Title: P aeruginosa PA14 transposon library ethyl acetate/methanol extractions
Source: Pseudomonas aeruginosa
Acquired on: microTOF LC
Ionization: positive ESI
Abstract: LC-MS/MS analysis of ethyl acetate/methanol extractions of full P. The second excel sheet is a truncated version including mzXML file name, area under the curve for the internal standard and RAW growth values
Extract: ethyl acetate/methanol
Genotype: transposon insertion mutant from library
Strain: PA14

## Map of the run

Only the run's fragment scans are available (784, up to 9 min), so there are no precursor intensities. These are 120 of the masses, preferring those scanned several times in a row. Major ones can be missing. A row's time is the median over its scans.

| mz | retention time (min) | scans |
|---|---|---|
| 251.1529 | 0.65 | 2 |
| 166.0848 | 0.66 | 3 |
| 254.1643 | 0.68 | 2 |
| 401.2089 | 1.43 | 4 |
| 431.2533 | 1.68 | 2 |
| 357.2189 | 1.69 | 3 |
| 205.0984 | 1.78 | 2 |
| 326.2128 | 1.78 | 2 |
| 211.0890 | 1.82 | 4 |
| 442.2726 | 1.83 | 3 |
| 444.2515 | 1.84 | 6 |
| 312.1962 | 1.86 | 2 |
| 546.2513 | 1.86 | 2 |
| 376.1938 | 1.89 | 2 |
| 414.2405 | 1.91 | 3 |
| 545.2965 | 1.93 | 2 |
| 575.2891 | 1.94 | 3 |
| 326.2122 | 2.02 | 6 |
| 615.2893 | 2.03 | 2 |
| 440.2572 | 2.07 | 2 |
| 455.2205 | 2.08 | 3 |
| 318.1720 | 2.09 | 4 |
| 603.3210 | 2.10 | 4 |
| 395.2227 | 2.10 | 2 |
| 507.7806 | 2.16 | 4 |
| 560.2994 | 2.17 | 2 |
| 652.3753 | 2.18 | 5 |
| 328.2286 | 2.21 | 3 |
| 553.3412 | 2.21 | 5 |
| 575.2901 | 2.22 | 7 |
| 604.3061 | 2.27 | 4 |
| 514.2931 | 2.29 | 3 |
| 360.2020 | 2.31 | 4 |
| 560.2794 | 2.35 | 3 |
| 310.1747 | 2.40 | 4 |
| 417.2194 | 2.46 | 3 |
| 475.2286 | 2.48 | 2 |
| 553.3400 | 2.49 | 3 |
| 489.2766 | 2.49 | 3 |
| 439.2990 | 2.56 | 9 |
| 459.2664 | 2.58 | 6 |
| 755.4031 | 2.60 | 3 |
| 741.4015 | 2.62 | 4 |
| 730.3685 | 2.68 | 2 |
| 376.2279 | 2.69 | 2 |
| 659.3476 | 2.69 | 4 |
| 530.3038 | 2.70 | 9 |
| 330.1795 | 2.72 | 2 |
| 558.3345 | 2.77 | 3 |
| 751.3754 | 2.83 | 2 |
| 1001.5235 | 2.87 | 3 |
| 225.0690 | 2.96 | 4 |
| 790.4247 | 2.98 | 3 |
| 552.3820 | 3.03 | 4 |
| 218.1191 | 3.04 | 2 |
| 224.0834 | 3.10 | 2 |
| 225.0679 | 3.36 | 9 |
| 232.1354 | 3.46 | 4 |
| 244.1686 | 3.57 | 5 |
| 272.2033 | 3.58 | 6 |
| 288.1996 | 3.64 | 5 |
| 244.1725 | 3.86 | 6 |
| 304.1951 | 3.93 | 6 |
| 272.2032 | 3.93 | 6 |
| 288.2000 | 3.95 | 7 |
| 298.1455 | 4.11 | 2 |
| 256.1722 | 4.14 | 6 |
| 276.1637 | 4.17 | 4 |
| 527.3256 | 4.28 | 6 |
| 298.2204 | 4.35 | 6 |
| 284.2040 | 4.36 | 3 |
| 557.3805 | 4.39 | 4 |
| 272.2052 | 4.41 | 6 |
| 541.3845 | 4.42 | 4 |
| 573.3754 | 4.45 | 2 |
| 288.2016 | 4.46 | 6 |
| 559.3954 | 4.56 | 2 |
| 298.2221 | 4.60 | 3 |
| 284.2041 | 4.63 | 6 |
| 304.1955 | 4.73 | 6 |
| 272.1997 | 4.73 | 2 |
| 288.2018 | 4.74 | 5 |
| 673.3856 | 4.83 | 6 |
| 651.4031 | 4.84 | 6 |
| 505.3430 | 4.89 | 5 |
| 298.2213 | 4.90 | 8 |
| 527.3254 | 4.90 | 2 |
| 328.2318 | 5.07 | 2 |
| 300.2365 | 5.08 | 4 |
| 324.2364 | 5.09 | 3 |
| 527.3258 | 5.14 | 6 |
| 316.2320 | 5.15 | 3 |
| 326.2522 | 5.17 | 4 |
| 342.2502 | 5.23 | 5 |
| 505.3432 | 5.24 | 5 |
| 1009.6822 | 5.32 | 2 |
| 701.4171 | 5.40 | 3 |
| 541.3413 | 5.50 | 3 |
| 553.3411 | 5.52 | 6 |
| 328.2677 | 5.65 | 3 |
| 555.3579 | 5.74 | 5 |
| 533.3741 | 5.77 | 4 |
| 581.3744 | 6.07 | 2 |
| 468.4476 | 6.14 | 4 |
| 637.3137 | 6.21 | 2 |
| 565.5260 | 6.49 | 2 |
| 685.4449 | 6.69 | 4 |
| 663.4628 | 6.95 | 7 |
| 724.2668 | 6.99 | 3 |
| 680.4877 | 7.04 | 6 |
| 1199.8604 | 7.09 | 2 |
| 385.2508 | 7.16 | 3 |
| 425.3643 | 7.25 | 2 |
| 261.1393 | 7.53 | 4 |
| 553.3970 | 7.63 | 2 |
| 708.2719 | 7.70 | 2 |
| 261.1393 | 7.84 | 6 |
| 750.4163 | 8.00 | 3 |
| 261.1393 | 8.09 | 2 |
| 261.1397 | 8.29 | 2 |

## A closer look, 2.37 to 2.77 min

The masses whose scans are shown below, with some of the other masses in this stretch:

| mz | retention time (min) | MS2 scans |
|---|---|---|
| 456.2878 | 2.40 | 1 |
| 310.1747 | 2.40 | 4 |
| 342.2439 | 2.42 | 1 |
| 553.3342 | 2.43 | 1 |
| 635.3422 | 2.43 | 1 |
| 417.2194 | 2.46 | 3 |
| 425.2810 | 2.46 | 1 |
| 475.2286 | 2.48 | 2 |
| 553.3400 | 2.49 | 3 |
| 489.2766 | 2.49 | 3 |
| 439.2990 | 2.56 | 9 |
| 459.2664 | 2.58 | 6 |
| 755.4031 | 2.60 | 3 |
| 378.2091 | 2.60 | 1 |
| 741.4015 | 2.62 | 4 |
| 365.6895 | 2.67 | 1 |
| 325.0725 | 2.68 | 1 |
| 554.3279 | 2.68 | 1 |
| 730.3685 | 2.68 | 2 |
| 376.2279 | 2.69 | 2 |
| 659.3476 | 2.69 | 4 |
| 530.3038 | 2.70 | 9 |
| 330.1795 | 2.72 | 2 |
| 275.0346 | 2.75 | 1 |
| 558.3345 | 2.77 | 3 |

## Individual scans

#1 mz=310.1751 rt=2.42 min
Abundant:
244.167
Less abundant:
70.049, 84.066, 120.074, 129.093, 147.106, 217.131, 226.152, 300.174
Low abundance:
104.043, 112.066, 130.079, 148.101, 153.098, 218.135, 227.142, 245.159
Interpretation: Tentative composition C19H21FN3+. This scan alone may not settle the call. Much of the strong signal is not assigned to this ion.

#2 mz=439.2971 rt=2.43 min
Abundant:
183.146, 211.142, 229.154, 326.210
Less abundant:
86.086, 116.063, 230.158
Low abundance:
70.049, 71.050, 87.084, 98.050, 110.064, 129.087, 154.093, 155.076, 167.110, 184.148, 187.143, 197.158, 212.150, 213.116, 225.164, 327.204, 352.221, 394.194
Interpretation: Ion C22H39N4O5+, likely [M+H]+ of C22H38N4O5; structure open. This scan alone may not settle the call. (p = 0.74).
Peak assignments:
187.143 C9H19N2O2+
225.164 C17H21+
229.154 C11H21N2O3+
352.221 C18H30N3O4+
Possible structures for C22H38N4O5 [M+H]+ (probability):
5% CCC(C)C(N)C(=O)N1CCCC1C(=O)NC(CC(C)C)C(=O)N1CCCC1C(=O)O (in silico)
4% CC(C)CC(N)C(=O)N1CCCC1C(=O)NC(CC(C)C)C(=O)N1CCCC1C(=O)O (in silico)
3% CCC(C)C(NC(=O)C1CCCN1C(=O)C(N)CC(C)C)C(=O)N1CCCC1C(=O)O (in silico)
88% other

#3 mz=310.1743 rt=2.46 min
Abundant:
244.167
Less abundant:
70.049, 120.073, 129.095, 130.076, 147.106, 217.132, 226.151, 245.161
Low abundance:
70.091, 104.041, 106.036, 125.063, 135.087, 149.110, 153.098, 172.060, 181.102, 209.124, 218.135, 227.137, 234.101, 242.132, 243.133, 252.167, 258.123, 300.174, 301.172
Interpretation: Tentative composition C19H21FN3+. This scan alone may not settle the call. Much of the strong signal is not assigned to this ion.

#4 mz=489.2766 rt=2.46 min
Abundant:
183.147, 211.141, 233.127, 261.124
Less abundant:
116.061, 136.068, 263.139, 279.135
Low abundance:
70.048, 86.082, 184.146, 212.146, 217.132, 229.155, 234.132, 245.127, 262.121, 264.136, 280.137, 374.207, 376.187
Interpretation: Ion C25H37N4O6+, likely [M+H]+ of C25H36N4O6; structure open. This scan alone may not settle the call. (p = 0.71).
Peak assignments:
183.147 C10H19N2O+
211.141 C6H19N4O4+
229.155 C11H21N2O3+
263.139 C14H19N2O3+
374.207 C20H28N3O4+
Possible structures for C25H36N4O6 [M+H]+ (probability):
21% CC(C)CC(N)C(=O)N1CCCC1C(=O)NC(Cc1ccc(O)cc1)C(=O)N1CCCC1C(=O)O
3% CCC(C)C(N)C(=O)N1CCCC1C(=O)NC(Cc1ccc(O)cc1)C(=O)N1CCCC1C(=O)O (in silico)
76% other

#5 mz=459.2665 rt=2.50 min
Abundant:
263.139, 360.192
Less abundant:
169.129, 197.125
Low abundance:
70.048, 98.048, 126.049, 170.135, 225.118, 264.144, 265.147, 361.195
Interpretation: Tentative composition C24H35N4O5+. This scan alone may not settle the call. (p = 0.74).
Peak assignments:
197.125 C5H17N4O4+
225.118 C6H17N4O5+
263.139 C14H19N2O3+
360.192 C19H26N3O4+
Possible structures for C24H34N4O5 [M+H]+ (probability):
7% CC(C)C(N)C(=O)N1CCCC1C(=O)N1CCCC1C(=O)NC(Cc1ccccc1)C(=O)O (in silico)
3% CC(C)C(NC(=O)C1CCCN1)C(=O)N1CCCC1C(=O)NC(Cc1ccccc1)C(=O)O (in silico)
90% other

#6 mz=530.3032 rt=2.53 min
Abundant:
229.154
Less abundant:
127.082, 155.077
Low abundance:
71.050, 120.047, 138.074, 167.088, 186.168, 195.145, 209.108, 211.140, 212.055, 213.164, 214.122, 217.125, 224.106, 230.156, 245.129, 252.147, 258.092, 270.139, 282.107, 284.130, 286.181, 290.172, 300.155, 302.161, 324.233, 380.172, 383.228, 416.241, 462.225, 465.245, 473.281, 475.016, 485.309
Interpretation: [M+H]+ of C27H39N5O6; a weak lead is CCC(C)C(NC(=O)C1CCCN1C(=O)CNC(=O)C1CCCN1C(=O)C(N)Cc1ccccc1)C(=O)O or something close to it. This scan alone may not settle the call. (p = 0.52).
Peak assignments:
71.050 C4H7O+
195.145 C6H19N4O3+
209.108 C14H13N2+
211.140 C6H19N4O4+
213.164 C16H21+
214.122 C14H16NO+
217.125 C14H17O2+
224.106 C15H14NO+
229.154 C11H21N2O3+
245.129 C14H17N2O2+
258.092 C18H12NO+
270.139 C7H20N5O6+
282.107 C12H16N3O5+
284.130 C17H18NO3+
286.181 C18H24NO2+
300.155 C13H22N3O5+
324.233 C22H30NO+
383.228 C18H31N4O5+
465.245 C26H33N4O4+
473.281 C25H37N4O5+
Possible structures for C27H39N5O6 [M+H]+ (probability):
29% CCC(C)C(NC(=O)C1CCCN1C(=O)CNC(=O)C1CCCN1C(=O)C(N)Cc1ccccc1)C(=O)O
7% CC(C)CC(NC(=O)C1CCCN1C(=O)CNC(=O)C1CCCN1C(=O)C(N)Cc1ccccc1)C(=O)O (in silico)
3% CCC(C)C(NC(=O)C1CCCN1C(=O)C(Cc1ccccc1)NC(=O)C1CCCN1C(=O)CN)C(=O)O
61% other

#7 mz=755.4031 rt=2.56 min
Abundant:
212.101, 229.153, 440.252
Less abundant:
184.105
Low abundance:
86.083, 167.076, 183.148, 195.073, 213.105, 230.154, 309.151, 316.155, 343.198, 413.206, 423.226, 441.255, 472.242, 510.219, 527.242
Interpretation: Ion C33H55N8O12+, likely [M+H]+ of C33H54N8O12; structure open. (p = 0.88)

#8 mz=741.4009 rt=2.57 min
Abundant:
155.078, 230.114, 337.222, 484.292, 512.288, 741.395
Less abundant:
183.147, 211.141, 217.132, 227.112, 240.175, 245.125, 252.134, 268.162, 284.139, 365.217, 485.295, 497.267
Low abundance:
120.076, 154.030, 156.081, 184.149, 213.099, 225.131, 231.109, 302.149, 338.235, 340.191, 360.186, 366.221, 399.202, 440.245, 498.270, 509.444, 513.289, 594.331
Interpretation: [M+H]+ of C36H52N8O9; a weak lead is CCC(C)C(NC(=O)C1CCCN1C(=O)CNC(=O)C1CCCN1C(=O)C(N)Cc1ccccc1)C(=O)N1CCCC1C(=O)NC(CC(N)=O)C(=O)O or something close to it. (p = 0.61).
Peak assignments:
120.076 C3H10N3O2+
217.132 C13H17N2O+
252.134 C12H18N3O3+
284.139 C16H18N3O2+
741.395 C36H53N8O9+ (precursor)

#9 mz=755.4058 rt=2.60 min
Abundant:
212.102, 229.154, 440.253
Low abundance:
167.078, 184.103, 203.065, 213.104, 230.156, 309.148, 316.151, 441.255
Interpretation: Ion C33H55N8O12+, likely [M+H]+ of C33H54N8O12; structure open. (p = 0.89)

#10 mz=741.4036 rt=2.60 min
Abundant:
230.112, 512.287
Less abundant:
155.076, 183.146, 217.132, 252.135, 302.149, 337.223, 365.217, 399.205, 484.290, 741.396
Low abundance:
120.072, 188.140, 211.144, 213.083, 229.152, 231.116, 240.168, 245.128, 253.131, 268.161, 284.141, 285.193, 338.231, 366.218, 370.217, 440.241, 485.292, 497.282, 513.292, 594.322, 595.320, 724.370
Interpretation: [M+H]+ of C36H52N8O9; a weak lead is CCC(C)C(NC(=O)C1CCCN1C(=O)CNC(=O)C1CCCN1C(=O)C(N)Cc1ccccc1)C(=O)N1CCCC1C(=O)NC(CC(N)=O)C(=O)O or something close to it. This scan alone may not settle the call. (p = 0.59).
Peak assignments:
188.140 C8H18N3O2+
211.144 C11H19N2O2+
240.168 C7H22N5O4+
252.135 C12H18N3O3+
268.161 C8H22N5O5+
724.370 C36H50N7O9+
741.396 C36H53N8O9+ (precursor)

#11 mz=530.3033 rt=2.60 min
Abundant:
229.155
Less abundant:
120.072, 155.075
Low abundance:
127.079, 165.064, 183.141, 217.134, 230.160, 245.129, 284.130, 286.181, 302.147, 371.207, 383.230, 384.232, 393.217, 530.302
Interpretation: [M+H]+ of C27H39N5O6; a weak lead is CCC(C)C(NC(=O)C1CCCN1C(=O)C(Cc1ccccc1)NC(=O)C1CCCN1C(=O)CN)C(=O)O or something close to it. (p = 0.51).
Peak assignments:
217.134 C13H17N2O+
229.155 C11H21N2O3+
245.129 C14H17N2O2+
284.130 C17H18NO3+
286.181 C18H24NO2+
530.302 C27H40N5O6+ (precursor)
Possible structures for C27H39N5O6 [M+H]+ (probability):
22% CCC(C)C(NC(=O)C1CCCN1C(=O)C(Cc1ccccc1)NC(=O)C1CCCN1C(=O)CN)C(=O)O
17% CC(C)CC(NC(=O)C1CCCN1C(=O)C(Cc1ccccc1)NC(=O)C1CCCN1C(=O)CN)C(=O)O
3% CCC(C)C(NC(=O)C1CCCN1C(=O)C(Cc1ccccc1)NC(=O)CNC(=O)C1CCCN1)C(=O)O (in silico)
58% other

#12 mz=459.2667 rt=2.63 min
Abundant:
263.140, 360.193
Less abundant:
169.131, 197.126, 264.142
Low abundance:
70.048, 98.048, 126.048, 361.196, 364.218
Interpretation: Tentative composition C24H35N4O5+. This scan alone may not settle the call. (p = 0.85).
Peak assignments:
197.126 C5H17N4O4+
263.140 C14H19N2O3+
360.193 C19H26N3O4+
Possible structures for C24H34N4O5 [M+H]+ (probability):
9% CC(C)C(N)C(=O)N1CCCC1C(=O)N1CCCC1C(=O)NC(Cc1ccccc1)C(=O)O (in silico)
3% CC(C)C(NC(=O)C1CCCN1)C(=O)N1CCCC1C(=O)NC(Cc1ccccc1)C(=O)O (in silico)
88% other

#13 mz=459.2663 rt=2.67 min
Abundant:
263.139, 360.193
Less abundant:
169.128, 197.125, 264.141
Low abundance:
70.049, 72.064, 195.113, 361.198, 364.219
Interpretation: Tentative composition C24H35N4O5+. This scan alone may not settle the call. (p = 0.69).
Peak assignments:
195.113 C10H15N2O2+
197.125 C5H17N4O4+
263.139 C14H19N2O3+
360.193 C19H26N3O4+
364.219 C19H30N3O4+
Possible structures for C24H34N4O5 [M+H]+ (probability):
7% CC(C)C(N)C(=O)N1CCCC1C(=O)N1CCCC1C(=O)NC(Cc1ccccc1)C(=O)O (in silico)
3% CC(C)C(NC(=O)C1CCCN1)C(=O)N1CCCC1C(=O)NC(Cc1ccccc1)C(=O)O (in silico)
90% other

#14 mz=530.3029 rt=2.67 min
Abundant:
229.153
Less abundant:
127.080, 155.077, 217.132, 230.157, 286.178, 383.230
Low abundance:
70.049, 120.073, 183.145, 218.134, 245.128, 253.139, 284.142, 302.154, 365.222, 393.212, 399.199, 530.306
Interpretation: [M+H]+ of C27H39N5O6; a weak lead is CCC(C)C(NC(=O)C1CCCN1C(=O)C(Cc1ccccc1)NC(=O)C1CCCN1C(=O)CN)C(=O)O or something close to it. (p = 0.52).
Peak assignments:
229.153 C11H21N2O3+
245.128 C14H17N2O2+
253.139 C9H21N2O6+
393.212 C19H29N4O5+
399.199 C21H27N4O4+
Possible structures for C27H39N5O6 [M+H]+ (probability):
23% CCC(C)C(NC(=O)C1CCCN1C(=O)C(Cc1ccccc1)NC(=O)C1CCCN1C(=O)CN)C(=O)O
17% CC(C)CC(NC(=O)C1CCCN1C(=O)C(Cc1ccccc1)NC(=O)C1CCCN1C(=O)CN)C(=O)O
3% CCC(C)C(NC(=O)C1CCCN1C(=O)C(Cc1ccccc1)NC(=O)CNC(=O)C1CCCN1)C(=O)O (in silico)
57% other

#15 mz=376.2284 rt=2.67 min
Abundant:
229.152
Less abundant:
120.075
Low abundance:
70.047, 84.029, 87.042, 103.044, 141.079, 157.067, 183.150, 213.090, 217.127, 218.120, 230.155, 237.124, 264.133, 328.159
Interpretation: Tentative composition C20H30N3O4+. This scan alone may not settle the call. (p = 0.65).
Peak assignments:
183.150 C10H19N2O+
213.090 C14H13O2+
229.152 C11H21N2O3+
237.124 C12H17N2O3+
264.133 C13H18N3O3+
Possible structures for C20H29N3O4 [M+H]+ (probability):
24% Phe-Pro-Ile, CCC(C)C(NC(=O)C1CCCN1C(=O)C(N)Cc1ccccc1)C(=O)O
3% CC(C)C(NC(=O)C1CCN(C(=O)C(N)Cc2ccccc2)CC1)C(=O)O
73% other

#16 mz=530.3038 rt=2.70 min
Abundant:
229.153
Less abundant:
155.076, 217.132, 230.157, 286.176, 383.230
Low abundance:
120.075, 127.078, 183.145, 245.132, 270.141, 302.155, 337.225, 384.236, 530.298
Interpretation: [M+H]+ of C27H39N5O6; a weak lead is CCC(C)C(NC(=O)C1CCCN1C(=O)C(Cc1ccccc1)NC(=O)C1CCCN1C(=O)CN)C(=O)O or something close to it. (p = 0.52). Likely class: Polypeptides.
Peak assignments:
120.075 C3H10N3O2+
229.153 C11H21N2O3+
245.132 C19H17+
270.141 C7H20N5O6+
286.176 C13H24N3O4+
530.298 C27H40N5O6+ (precursor)
Possible structures for C27H39N5O6 [M+H]+ (probability):
23% CCC(C)C(NC(=O)C1CCCN1C(=O)C(Cc1ccccc1)NC(=O)C1CCCN1C(=O)CN)C(=O)O
17% CC(C)CC(NC(=O)C1CCCN1C(=O)C(Cc1ccccc1)NC(=O)C1CCCN1C(=O)CN)C(=O)O
3% CCC(C)C(NC(=O)C1CCCN1C(=O)C(Cc1ccccc1)NC(=O)CNC(=O)C1CCCN1)C(=O)O (in silico)
57% other

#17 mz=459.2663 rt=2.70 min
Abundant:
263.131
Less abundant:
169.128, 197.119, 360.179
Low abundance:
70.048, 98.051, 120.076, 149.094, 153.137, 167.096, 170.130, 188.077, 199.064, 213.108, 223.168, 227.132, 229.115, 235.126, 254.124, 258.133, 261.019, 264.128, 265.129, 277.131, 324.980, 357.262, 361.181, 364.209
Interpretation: Tentative composition C24H35N4O5+. This scan alone may not settle the call. (p = 0.79).
Peak assignments:
120.076 C3H10N3O2+
153.137 C9H17N2+
197.119 C11H17O3+
223.168 C14H23O2+
227.132 C13H15N4+
235.126 C9H19N2O5+
258.133 C12H20NO5+
265.129 C12H17N4O3+
277.131 C13H17N4O3+
357.262 C21H33N4O+
360.179 C20H26NO5+
364.209 C20H30NO5+
Possible structures for C24H34N4O5 [M+H]+ (probability):
8% CC(C)C(N)C(=O)N1CCCC1C(=O)N1CCCC1C(=O)NC(Cc1ccccc1)C(=O)O (in silico)
3% CC(C)C(NC(=O)C1CCCN1)C(=O)N1CCCC1C(=O)NC(Cc1ccccc1)C(=O)O (in silico)
3% CC(C)C(N)C(=O)N1CCCC1C(=O)NC(Cc1ccccc1)C(=O)N1CCCC1C(=O)O (in silico)
86% other

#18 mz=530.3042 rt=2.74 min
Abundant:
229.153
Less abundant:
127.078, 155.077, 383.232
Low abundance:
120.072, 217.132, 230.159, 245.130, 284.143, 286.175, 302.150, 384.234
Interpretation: [M+H]+ of C27H39N5O6; a weak lead is CCC(C)C(NC(=O)C1CCCN1C(=O)C(Cc1ccccc1)NC(=O)C1CCCN1C(=O)CN)C(=O)O or something close to it. (p = 0.52). Likely class: Polypeptides.
Peak assignments:
229.153 C11H21N2O3+
284.143 C21H18N+
302.150 C16H20N3O3+
Possible structures for C27H39N5O6 [M+H]+ (probability):
23% CCC(C)C(NC(=O)C1CCCN1C(=O)C(Cc1ccccc1)NC(=O)C1CCCN1C(=O)CN)C(=O)O
17% CC(C)CC(NC(=O)C1CCCN1C(=O)C(Cc1ccccc1)NC(=O)C1CCCN1C(=O)CN)C(=O)O
3% CCC(C)C(NC(=O)C1CCCN1C(=O)C(Cc1ccccc1)NC(=O)CNC(=O)C1CCCN1)C(=O)O (in silico)
57% other

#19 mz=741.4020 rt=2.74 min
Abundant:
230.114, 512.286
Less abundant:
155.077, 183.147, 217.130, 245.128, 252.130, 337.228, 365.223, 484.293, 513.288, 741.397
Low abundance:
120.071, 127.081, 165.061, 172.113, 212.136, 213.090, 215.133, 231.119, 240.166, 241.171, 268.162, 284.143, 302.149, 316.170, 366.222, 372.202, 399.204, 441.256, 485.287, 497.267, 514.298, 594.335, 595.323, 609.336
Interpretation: Tentative composition C36H53N8O9+. This scan alone may not settle the call. (p = 0.58).
Peak assignments:
172.113 C12H14N+
212.136 C5H18N5O4+
217.130 C8H17N4O3+
240.166 C7H22N5O4+
252.130 C7H18N5O5+
741.397 C36H53N8O9+ (precursor)
Possible structures for C36H52N8O9 [M+H]+ (probability):
34% CCC(C)C(NC(=O)C1CCCN1C(=O)CNC(=O)C1CCCN1C(=O)C(N)Cc1ccccc1)C(=O)N1CCCC1C(=O)NC(CC(N)=O)C(=O)O
66% other

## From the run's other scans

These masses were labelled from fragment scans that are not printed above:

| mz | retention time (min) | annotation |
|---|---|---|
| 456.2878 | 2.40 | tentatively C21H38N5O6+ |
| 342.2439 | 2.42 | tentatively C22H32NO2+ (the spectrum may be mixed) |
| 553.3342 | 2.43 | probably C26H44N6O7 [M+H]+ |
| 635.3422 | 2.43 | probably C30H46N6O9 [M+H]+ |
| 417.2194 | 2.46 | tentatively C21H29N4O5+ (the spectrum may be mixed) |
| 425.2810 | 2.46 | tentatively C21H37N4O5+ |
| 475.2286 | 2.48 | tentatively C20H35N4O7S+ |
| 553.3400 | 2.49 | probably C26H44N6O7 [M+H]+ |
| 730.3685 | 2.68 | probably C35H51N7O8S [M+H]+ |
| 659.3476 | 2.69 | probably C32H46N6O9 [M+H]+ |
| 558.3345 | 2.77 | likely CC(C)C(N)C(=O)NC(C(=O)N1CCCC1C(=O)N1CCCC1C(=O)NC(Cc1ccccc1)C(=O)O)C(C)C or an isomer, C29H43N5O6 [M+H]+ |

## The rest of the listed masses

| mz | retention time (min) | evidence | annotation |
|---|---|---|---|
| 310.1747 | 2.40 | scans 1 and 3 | tentatively C19H21FN3+ (the spectrum may be mixed) |
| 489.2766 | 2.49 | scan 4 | probably C25H36N4O6 [M+H]+ |
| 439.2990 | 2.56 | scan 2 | probably C22H38N4O5 [M+H]+ |
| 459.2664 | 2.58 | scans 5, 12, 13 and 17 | tentatively C24H35N4O5+ |
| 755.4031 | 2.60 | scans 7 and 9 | probably C33H54N8O12 [M+H]+ |
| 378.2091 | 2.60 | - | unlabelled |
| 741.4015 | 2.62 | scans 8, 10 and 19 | tentatively CCC(C)C(NC(=O)C1CCCN1C(=O)CNC(=O)C1CCCN1C(=O)C(N)Cc1ccccc1)C(=O)N1CCCC1C(=O)NC(CC(N)=O)C(=O)O or an isomer, C36H52N8O9 [M+H]+ |
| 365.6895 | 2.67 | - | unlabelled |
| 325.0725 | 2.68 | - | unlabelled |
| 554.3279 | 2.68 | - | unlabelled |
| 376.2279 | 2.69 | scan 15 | tentatively C20H30N3O4+ |
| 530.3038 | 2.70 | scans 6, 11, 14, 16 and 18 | tentatively CCC(C)C(NC(=O)C1CCCN1C(=O)CNC(=O)C1CCCN1C(=O)C(N)Cc1ccccc1)C(=O)O or an isomer, C27H39N5O6 [M+H]+ |
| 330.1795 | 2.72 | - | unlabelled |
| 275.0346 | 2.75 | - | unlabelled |